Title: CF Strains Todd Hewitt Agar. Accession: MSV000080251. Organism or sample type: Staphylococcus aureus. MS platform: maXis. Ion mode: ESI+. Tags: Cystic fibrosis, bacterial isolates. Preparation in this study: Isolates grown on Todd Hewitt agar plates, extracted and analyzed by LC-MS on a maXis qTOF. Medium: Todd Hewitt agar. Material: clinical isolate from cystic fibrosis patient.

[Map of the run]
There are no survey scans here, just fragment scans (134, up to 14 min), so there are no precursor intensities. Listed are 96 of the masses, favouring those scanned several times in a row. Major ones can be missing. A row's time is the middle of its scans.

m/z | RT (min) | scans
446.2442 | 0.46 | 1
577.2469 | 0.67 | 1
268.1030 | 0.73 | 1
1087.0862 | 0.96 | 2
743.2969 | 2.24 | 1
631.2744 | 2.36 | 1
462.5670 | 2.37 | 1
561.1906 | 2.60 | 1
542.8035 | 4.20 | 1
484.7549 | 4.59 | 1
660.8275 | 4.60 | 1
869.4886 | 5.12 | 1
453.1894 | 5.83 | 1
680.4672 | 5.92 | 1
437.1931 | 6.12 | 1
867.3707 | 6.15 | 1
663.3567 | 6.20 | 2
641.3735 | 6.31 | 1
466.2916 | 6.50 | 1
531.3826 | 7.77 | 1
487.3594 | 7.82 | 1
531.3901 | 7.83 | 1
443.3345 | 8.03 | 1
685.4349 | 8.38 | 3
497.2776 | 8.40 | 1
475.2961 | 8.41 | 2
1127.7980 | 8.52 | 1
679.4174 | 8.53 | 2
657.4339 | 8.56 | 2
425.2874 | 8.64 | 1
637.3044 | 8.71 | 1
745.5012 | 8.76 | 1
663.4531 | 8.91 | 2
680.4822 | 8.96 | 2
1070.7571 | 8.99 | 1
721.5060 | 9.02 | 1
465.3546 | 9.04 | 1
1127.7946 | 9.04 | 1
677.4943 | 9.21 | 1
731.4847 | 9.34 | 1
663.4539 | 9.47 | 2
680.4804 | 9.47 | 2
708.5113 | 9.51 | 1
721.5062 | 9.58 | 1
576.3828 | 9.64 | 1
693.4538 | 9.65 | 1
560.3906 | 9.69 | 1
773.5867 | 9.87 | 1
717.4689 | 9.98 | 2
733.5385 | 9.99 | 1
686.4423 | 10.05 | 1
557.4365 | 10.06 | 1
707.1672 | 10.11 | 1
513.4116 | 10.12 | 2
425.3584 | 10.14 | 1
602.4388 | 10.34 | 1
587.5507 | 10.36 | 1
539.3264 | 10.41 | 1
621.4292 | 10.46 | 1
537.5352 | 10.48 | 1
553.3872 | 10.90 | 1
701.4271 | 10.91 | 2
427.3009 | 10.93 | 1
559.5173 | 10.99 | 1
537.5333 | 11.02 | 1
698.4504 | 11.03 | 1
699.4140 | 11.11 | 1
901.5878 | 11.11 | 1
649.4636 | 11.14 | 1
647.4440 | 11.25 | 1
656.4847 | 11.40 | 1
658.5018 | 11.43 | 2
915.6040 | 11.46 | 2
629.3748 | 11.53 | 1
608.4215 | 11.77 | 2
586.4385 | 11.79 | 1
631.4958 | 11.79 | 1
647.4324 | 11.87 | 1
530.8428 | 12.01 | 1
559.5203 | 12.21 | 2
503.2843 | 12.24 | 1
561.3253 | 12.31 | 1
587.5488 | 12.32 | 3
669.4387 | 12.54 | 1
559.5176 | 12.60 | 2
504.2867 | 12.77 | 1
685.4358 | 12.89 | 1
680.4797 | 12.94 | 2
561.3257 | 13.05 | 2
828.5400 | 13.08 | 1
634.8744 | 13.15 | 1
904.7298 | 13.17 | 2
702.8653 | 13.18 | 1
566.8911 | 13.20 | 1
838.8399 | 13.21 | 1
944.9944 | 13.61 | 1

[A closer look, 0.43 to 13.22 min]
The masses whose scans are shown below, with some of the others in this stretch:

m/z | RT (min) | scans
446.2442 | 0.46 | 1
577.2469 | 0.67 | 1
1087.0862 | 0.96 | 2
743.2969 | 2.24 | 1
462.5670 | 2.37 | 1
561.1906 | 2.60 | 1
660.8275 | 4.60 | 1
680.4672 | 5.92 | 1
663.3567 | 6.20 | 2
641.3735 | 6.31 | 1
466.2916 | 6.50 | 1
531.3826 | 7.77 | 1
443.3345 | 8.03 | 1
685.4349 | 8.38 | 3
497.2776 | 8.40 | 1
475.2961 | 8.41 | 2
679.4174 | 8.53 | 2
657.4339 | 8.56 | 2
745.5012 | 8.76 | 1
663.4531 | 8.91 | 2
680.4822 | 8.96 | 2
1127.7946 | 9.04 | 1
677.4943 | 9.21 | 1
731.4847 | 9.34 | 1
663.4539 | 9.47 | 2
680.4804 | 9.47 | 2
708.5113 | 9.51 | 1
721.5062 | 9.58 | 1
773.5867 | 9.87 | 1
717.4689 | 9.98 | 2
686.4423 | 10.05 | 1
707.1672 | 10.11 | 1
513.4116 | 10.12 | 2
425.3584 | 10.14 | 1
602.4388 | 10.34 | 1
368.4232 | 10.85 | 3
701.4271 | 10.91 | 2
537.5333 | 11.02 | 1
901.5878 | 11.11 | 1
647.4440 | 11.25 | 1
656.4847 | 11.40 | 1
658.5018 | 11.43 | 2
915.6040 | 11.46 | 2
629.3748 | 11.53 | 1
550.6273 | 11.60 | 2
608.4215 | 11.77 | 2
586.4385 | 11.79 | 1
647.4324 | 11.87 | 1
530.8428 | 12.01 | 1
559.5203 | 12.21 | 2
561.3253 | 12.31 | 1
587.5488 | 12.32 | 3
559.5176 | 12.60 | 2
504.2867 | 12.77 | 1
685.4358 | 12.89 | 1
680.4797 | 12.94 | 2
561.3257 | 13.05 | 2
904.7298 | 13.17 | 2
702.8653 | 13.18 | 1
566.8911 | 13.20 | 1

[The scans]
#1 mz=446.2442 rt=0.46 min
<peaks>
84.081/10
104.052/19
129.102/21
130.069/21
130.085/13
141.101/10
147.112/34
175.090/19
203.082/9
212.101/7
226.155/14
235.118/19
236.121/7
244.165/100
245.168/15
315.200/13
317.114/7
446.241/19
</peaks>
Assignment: Likely formula C19H35N5O5S ([M+H]+, ion C19H36N5O5S+). Confidence 0.94. Likely class: Polypeptides.
Annotated peaks: 446.241 precursor | 317.114 C13H21N2O5S+ | 244.165 C11H22N3O3+ | 235.118 C11H15N4O2+ | 212.101 C9H14N3O3+ | 203.082 C11H11N2O2+ | 175.090 C7H15N2OS+ | 147.112 C6H15N2O2+ | 141.101 C7H13N2O+ | 130.085 C6H12NO2+ | 130.069 C6H12NS+ | 129.102 C6H13N2O+ | 104.052 C4H10NS+ | 84.081 C5H10N+
Structure candidates for C19H35N5O5S [M+H]+, most likely first: CSCCC(N)C(=O)NC(C)C(=O)N1CCCC1C(=O)NC(CCCCN)C(=O)O (in silico) (21%) | something else (79%)

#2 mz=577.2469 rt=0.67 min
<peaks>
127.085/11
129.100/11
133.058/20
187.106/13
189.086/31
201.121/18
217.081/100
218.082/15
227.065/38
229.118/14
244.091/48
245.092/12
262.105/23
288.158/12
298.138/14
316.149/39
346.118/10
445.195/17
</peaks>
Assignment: Likely formula C22H36N6O12 ([M+H]+, ion C22H37N6O12+). Confidence 0.88.
Annotated peaks: 346.118 C8H20N5O10+ | 316.149 C13H22N3O6+ | 298.138 C13H20N3O5+ | 288.158 C17H22NO3+ | 244.091 C9H14N3O5+ | 127.085 C6H11N2O+

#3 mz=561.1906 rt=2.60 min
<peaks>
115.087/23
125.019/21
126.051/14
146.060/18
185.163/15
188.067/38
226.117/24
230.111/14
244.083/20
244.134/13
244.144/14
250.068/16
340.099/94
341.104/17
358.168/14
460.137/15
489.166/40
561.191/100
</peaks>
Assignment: [M+Na]+ of C21H34N2O14; a weak lead is (DAG)(NAM)-None, CC(=O)NC1C(OC2C(CO)OC(O)C(NC(C)=O)C2OC(C)C(=O)O)OC(COC(C)=O)C(O)C1O or something close to it. This ion alone may not settle the call. Confidence 0.51.
Annotated peaks: 561.191 precursor | 460.137 C17H27NNaO12+ | 358.168 C13H28NO10+ | 250.068 C10H13NNaO5+ | 244.134 C15H18NO2+ | 188.067 C9H11NNaO2+ | 185.163 C10H21N2O+ | 146.060 C9H8NO+ | 126.051 C4H9NNaO2+ | 115.087 C5H11N2O+

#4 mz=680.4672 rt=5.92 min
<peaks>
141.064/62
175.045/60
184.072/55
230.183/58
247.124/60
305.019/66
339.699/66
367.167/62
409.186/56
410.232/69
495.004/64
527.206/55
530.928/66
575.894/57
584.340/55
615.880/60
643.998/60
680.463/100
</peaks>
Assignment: Level 3: PC O-30:6 | C38H66NO7P | [M+H]+.
Annotated peaks: 680.463 precursor | 410.232 C18H37NO7P+ | 184.072 C5H15NO4P+

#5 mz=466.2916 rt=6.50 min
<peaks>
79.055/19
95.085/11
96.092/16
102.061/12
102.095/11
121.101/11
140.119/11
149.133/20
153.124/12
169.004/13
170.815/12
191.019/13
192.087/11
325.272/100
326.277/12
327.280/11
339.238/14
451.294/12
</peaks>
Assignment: [M+H]+ of LPE 17:1, C22H44NO7P (rule-based lipid annotation).
Annotated peaks: 325.272 C20H37O3+ | 169.004 C7H6O3P+ | 121.101 C9H13+ | 95.085 C7H11+ | 79.055 C6H7+

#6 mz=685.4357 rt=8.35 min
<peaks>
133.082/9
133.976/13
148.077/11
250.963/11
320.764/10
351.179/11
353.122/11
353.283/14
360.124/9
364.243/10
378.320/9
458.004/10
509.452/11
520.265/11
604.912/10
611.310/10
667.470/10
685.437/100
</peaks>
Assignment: Composition C42H63NaO4P+; not identified further. This ion alone may not settle the call.

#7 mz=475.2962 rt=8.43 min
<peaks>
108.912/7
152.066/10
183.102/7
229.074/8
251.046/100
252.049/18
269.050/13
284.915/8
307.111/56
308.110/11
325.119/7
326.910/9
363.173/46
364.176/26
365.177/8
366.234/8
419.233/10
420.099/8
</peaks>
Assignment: Tentative composition C28H44O4P+. Confidence 0.81.
Annotated peaks: 419.233 C24H36O4P+ (loss of C4H8) | 363.173 C20H28O4P+ | 307.111 C16H20O4P+
Structure candidates for C28H43O4P [M+H]+, most likely first: CC(C)(C)CC(C)(C)c1ccc(OP(=O)(O)Oc2ccc(C(C)(C)CC(C)(C)C)cc2)cc1 (31%) | bis(4-tert-butylphenyl) 2-ethylhexyl phosphate, CCCCC(CC)COP(=O)(Oc1ccc(C(C)(C)C)cc1)Oc1ccc(C(C)(C)C)cc1 (20%) | bis(2,4-ditert-butylphenyl) hydrogen phosphate, CC(C)(C)c1ccc(OP(=O)(O)Oc2ccc(C(C)(C)C)cc2C(C)(C)C)c(C(C)(C)C)c1 (6%) | bis(4-octylphenyl) hydrogen phosphate, CCCCCCCCc1ccc(OP(=O)(O)Oc2ccc(CCCCCCCC)cc2)cc1 (5%) | something else (38%)

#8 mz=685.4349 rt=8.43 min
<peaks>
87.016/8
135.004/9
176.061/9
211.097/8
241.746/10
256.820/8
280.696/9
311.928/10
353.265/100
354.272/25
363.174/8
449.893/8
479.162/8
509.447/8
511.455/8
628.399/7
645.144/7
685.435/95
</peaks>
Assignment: Tentative composition C42H63NaO4P+. This ion alone may not settle the call.

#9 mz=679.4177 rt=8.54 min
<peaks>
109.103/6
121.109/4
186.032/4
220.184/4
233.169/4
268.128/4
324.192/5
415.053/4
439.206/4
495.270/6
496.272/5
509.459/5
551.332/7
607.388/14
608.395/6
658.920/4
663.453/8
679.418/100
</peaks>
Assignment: Tentative composition C39H60NaO8+. This ion alone may not settle the call.

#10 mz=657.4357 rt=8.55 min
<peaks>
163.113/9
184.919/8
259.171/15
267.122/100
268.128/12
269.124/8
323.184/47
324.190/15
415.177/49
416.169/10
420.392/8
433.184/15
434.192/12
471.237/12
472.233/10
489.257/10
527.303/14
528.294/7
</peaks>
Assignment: [M+H]+ of C39H60O8; best candidate, uncertain: CC(C)(C)c1cc(CCC(=O)OCC(CO)(CO)COC(=O)CCc2cc(C(C)(C)C)c(O)c(C(C)(C)C)c2)cc(C(C)(C)C)c1O. Confidence 0.60. Likely class: Benzene and substituted derivatives.
Annotated peaks: 471.237 C27H35O7+ | 433.184 C23H29O8+ | 415.177 C23H27O7+ | 323.184 C18H27O5+ | 267.122 C14H19O5+ | 259.171 C17H23O2+
Structure candidates for C39H60O8 [M+H]+, most likely first: CC(C)(C)c1cc(CCC(=O)OCC(CO)(CO)COC(=O)CCc2cc(C(C)(C)C)c(O)c(C(C)(C)C)c2)cc(C(C)(C)C)c1O (60%) | CC(C)(C)c1cc(CCC(=O)OCC(C)(COC(=O)CCc2cc(C(C)(C)C)c(O)c(C(C)(C)C)c2)C(O)O)cc(C(C)(C)C)c1O (7%) | something else (33%)

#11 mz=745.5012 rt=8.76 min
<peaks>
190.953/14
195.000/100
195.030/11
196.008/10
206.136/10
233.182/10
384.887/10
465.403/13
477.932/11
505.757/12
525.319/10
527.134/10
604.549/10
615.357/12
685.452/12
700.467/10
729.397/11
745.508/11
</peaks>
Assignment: Tentative composition C38H75NaO10P+.
Annotated peaks: 615.357 C30H57NaO9P+ | 465.403 C26H58O4P+ | 195.030 C9H7O5+

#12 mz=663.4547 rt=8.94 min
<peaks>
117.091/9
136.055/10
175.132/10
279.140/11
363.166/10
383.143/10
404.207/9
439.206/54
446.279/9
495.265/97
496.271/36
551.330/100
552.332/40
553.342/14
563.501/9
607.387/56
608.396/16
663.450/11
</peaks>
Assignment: Tentative: Tris(2,4-di-tert-butylphenyl)phosphate (C42H63O4P, [M+H]+), CC(C)(C)c1ccc(OP(=O)(Oc2ccc(C(C)(C)C)cc2C(C)(C)C)Oc2ccc(C(C)(C)C)cc2C(C)(C)C)c(C(C)(C)C)c1, or a close isomer.
Annotated peaks: 607.387 C38H56O4P+ (loss of C4H8) | 551.330 C34H48O4P+ | 495.265 C30H40O4P+

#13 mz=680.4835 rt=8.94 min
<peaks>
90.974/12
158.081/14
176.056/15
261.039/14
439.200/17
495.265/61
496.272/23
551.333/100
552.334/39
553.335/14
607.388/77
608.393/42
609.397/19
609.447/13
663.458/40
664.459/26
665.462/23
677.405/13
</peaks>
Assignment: Elutes with scan 12, and together they fit one molecule, C42H63O4P, as [M+H]+ there and [M+NH4]+ here. The ion is then C42H67NO4P+.

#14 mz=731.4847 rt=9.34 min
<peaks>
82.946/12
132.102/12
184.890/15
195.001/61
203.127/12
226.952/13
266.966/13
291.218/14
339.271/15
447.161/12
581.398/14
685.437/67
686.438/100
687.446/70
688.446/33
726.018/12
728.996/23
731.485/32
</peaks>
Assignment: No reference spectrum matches. No formula scored well. Neutral losses: C2H6O to 685.437. Small ions: 132.102 C6H14NO2+.

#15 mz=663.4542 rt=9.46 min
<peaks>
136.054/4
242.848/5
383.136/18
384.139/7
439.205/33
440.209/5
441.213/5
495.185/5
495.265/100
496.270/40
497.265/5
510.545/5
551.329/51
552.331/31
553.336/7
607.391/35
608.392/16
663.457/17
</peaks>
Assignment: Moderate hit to Tris(2,4-di-tert-butylphenyl)phosphate, CC(C)(C)c1ccc(OP(=O)(Oc2ccc(C(C)(C)C)cc2C(C)(C)C)Oc2ccc(C(C)(C)C)cc2C(C)(C)C)c(C(C)(C)C)c1; C42H63O4P as [M+H]+. The formula is firmer than the structure.
Annotated peaks: 663.457 precursor | 607.391 C38H56O4P+ (loss of C4H8) | 551.329 C34H48O4P+ | 495.265 C30H40O4P+ | 439.205 C26H32O4P+

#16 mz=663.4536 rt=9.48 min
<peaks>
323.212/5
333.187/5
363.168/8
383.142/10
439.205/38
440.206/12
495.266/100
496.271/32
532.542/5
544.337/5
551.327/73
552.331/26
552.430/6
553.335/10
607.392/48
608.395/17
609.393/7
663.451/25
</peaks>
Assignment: Tentative: Tris(2,4-di-tert-butylphenyl)phosphate (C42H63O4P, [M+H]+), CC(C)(C)c1ccc(OP(=O)(Oc2ccc(C(C)(C)C)cc2C(C)(C)C)Oc2ccc(C(C)(C)C)cc2C(C)(C)C)c(C(C)(C)C)c1, or a close isomer.
Annotated peaks: 663.451 precursor | 607.392 C38H56O4P+ (loss of C4H8) | 551.327 C34H48O4P+ | 495.266 C30H40O4P+ | 439.205 C26H32O4P+ | 383.142 C22H24O4P+

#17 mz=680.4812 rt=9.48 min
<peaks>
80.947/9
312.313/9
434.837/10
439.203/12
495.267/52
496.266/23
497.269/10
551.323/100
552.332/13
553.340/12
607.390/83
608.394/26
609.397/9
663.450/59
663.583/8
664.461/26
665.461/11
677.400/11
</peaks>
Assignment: Appears at about the same time as scan 15, and the two masses fit one molecule, C42H63O4P, as [M+H]+ there and [M+NH4]+ here. That would make the ion C42H67NO4P+.
Annotated peaks: 663.450 C42H64O4P+ (loss of NH3) | 607.390 C38H56O4P+ (loss of C4H11N) | 553.340 C34H50O4P+ | 551.323 C34H48O4P+ | 495.267 C30H40O4P+ | 439.203 C26H32O4P+

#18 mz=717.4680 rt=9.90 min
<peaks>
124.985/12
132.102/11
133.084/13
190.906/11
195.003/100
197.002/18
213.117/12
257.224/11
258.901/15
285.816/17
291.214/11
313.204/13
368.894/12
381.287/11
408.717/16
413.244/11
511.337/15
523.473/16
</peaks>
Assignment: Tentative composition C36H71NaO10P+. Confidence 0.61.
Annotated peaks: 523.473 C33H63O4+ | 511.337 C25H52O8P+ | 413.244 C20H39NaO5P+ | 291.214 C15H31O5+ | 124.985 C3H2NaO4+

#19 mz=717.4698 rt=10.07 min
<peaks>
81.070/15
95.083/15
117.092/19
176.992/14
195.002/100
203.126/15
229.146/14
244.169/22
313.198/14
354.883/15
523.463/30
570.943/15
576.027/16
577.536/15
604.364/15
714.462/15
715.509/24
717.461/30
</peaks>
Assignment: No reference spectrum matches. No formula scored well. Small ions: 117.092 C6H13O2+, 81.070 C6H9+.

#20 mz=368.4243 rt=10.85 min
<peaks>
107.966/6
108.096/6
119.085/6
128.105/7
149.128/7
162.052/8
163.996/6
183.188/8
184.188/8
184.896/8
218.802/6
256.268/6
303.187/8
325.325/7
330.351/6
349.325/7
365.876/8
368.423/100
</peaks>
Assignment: Tentative composition C25H54N+. This scan alone may not settle the call.

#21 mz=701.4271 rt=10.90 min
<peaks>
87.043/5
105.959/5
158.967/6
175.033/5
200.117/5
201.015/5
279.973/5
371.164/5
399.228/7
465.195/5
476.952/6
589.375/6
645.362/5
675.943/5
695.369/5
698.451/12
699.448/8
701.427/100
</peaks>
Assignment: Tentative composition C40H61O10+. This scan alone may not settle the call.

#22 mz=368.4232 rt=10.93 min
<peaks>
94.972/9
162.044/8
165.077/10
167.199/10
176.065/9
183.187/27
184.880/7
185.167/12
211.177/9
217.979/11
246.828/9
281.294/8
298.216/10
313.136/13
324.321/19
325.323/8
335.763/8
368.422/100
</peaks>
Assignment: Tentative composition C25H54N+. This scan alone may not settle the call. Much of the strong signal is not assigned to this ion.

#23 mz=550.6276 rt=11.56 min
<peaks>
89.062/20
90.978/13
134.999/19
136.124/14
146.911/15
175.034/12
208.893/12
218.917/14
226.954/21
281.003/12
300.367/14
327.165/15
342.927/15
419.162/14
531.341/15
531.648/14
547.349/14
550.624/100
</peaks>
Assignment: Tentative composition C38H80N+. Much of the strong signal is not assigned to this ion.

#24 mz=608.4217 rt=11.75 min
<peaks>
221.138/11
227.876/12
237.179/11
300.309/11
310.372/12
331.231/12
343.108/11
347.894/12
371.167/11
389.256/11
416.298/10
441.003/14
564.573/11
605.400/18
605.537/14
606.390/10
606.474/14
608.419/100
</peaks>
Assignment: Tentative composition C38H55N3NaO2+. This ion alone may not settle the call.

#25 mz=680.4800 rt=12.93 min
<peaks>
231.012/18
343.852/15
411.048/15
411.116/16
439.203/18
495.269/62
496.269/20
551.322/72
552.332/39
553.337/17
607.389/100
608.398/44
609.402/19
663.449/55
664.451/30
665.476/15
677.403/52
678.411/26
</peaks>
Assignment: Tentative composition C42H67NO4P+.

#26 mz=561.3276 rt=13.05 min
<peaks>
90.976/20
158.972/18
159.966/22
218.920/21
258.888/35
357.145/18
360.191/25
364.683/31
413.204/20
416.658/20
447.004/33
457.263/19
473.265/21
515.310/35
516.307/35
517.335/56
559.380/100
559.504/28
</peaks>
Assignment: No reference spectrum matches. No formula scored well. Neutral losses: CO2 to 517.335, CH3NO to 516.307.

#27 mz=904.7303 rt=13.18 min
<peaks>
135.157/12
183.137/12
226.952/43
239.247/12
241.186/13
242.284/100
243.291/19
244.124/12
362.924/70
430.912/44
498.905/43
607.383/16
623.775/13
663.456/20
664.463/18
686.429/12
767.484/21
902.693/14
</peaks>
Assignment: Tentative composition C58H98NO6+. This scan alone may not settle the call. Much of the strong signal is not assigned to this ion.

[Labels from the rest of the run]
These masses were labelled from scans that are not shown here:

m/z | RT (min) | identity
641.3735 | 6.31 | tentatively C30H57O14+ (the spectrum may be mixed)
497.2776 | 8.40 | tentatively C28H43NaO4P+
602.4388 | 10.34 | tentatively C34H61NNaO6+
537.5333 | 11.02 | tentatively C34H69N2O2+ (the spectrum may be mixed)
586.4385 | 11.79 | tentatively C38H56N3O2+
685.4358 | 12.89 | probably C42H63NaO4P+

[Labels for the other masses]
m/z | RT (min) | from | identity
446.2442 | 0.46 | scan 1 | probably C19H35N5O5S [M+H]+
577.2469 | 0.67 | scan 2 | probably C22H36N6O12 [M+H]+
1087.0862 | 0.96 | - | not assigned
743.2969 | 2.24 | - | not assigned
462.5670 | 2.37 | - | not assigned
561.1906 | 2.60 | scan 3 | tentatively (DAG)(NAM)-None or an isomer, C21H34N2O14 [M+Na]+
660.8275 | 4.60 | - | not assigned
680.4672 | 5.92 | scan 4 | PC O-30:6, C38H66NO7P [M+H]+
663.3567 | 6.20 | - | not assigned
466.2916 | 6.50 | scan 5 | LPE 17:1, C22H44NO7P [M+H]+
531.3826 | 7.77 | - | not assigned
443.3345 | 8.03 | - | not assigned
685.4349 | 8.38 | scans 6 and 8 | probably C42H63NaO4P+
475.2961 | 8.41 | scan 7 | tentatively C28H44O4P+
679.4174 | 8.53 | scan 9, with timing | probably [M+Na]+ of the molecule that gives 657.4339 (C39H60O8), usually a lab contaminant
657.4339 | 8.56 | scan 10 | tentatively CC(C)(C)c1cc(CCC(=O)OCC(CO)(CO)COC(=O)CCc2cc(C(C)(C)C)c(O)c(C(C)(C)C)c2)cc(C(C)(C)C)c1O, C39H60O8 [M+H]+, usually a lab contaminant
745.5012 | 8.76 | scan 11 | tentatively C38H75NaO10P+
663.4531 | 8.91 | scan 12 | tentatively Tris(2,4-di-tert-butylphenyl)phosphate or an isomer, C42H63O4P [M+H]+, usually a lab contaminant
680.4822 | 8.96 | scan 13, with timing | probably [M+NH4]+ of the molecule that gives 663.4531 (tentatively Tris(2,4-di-tert-butylphenyl)phosphate or an isomer), usually a lab contaminant
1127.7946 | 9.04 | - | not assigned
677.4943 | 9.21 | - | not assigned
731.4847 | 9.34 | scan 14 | not assigned
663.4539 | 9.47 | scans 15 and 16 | tentatively Tris(2,4-di-tert-butylphenyl)phosphate or an isomer, C42H63O4P [M+H]+, usually a lab contaminant
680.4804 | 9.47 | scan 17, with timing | probably [M+NH4]+ of the molecule that gives 663.4539 (tentatively Tris(2,4-di-tert-butylphenyl)phosphate or an isomer), usually a lab contaminant
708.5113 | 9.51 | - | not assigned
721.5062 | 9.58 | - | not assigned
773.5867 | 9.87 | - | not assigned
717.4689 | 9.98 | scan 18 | tentatively C36H71NaO10P+
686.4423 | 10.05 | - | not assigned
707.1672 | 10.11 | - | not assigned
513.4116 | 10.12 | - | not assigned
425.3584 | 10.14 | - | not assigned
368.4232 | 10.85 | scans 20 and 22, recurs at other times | tentatively C25H54N+ (perhaps background, or a peak's tail)
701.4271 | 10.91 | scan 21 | tentatively C40H61O10+
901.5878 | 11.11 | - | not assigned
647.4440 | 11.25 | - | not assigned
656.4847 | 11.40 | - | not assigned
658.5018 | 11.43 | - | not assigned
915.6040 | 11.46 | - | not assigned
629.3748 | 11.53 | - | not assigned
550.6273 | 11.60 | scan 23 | tentatively C38H80N+ (the spectrum may be mixed)
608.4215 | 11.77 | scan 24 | tentatively C38H55N3NaO2+
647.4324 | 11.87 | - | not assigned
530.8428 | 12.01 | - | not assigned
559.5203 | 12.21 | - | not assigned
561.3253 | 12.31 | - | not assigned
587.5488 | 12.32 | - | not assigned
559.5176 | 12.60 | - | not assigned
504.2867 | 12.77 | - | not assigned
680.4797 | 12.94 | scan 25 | tentatively C42H67NO4P+
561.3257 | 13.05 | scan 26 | not assigned
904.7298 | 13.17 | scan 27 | tentatively C58H98NO6+ (the spectrum may be mixed)
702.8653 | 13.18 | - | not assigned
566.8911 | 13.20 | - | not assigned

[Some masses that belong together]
- At 8.56 min, 2 masses probably come from one molecule, tentatively CC(C)(C)c1cc(CCC(=O)OCC(CO)(CO)COC(=O)CCc2cc(C(C)(C)C)c(O)c(C(C)(C)C)c2)cc(C(C)(C)C)c1O (C39H60O8), usually a lab contaminant: 657.4339 [M+H]+ and 679.4174 [M+Na]+.
- At 8.91 min, 2 masses probably come from one molecule, tentatively Tris(2,4-di-tert-butylphenyl)phosphate or an isomer (C42H63O4P), usually a lab contaminant: 663.4531 [M+H]+ and 680.4822 [M+NH4]+.
- At 9.47 min, 2 masses probably come from one molecule, tentatively Tris(2,4-di-tert-butylphenyl)phosphate or an isomer (C42H63O4P), usually a lab contaminant: 663.4539 [M+H]+ and 680.4804 [M+NH4]+.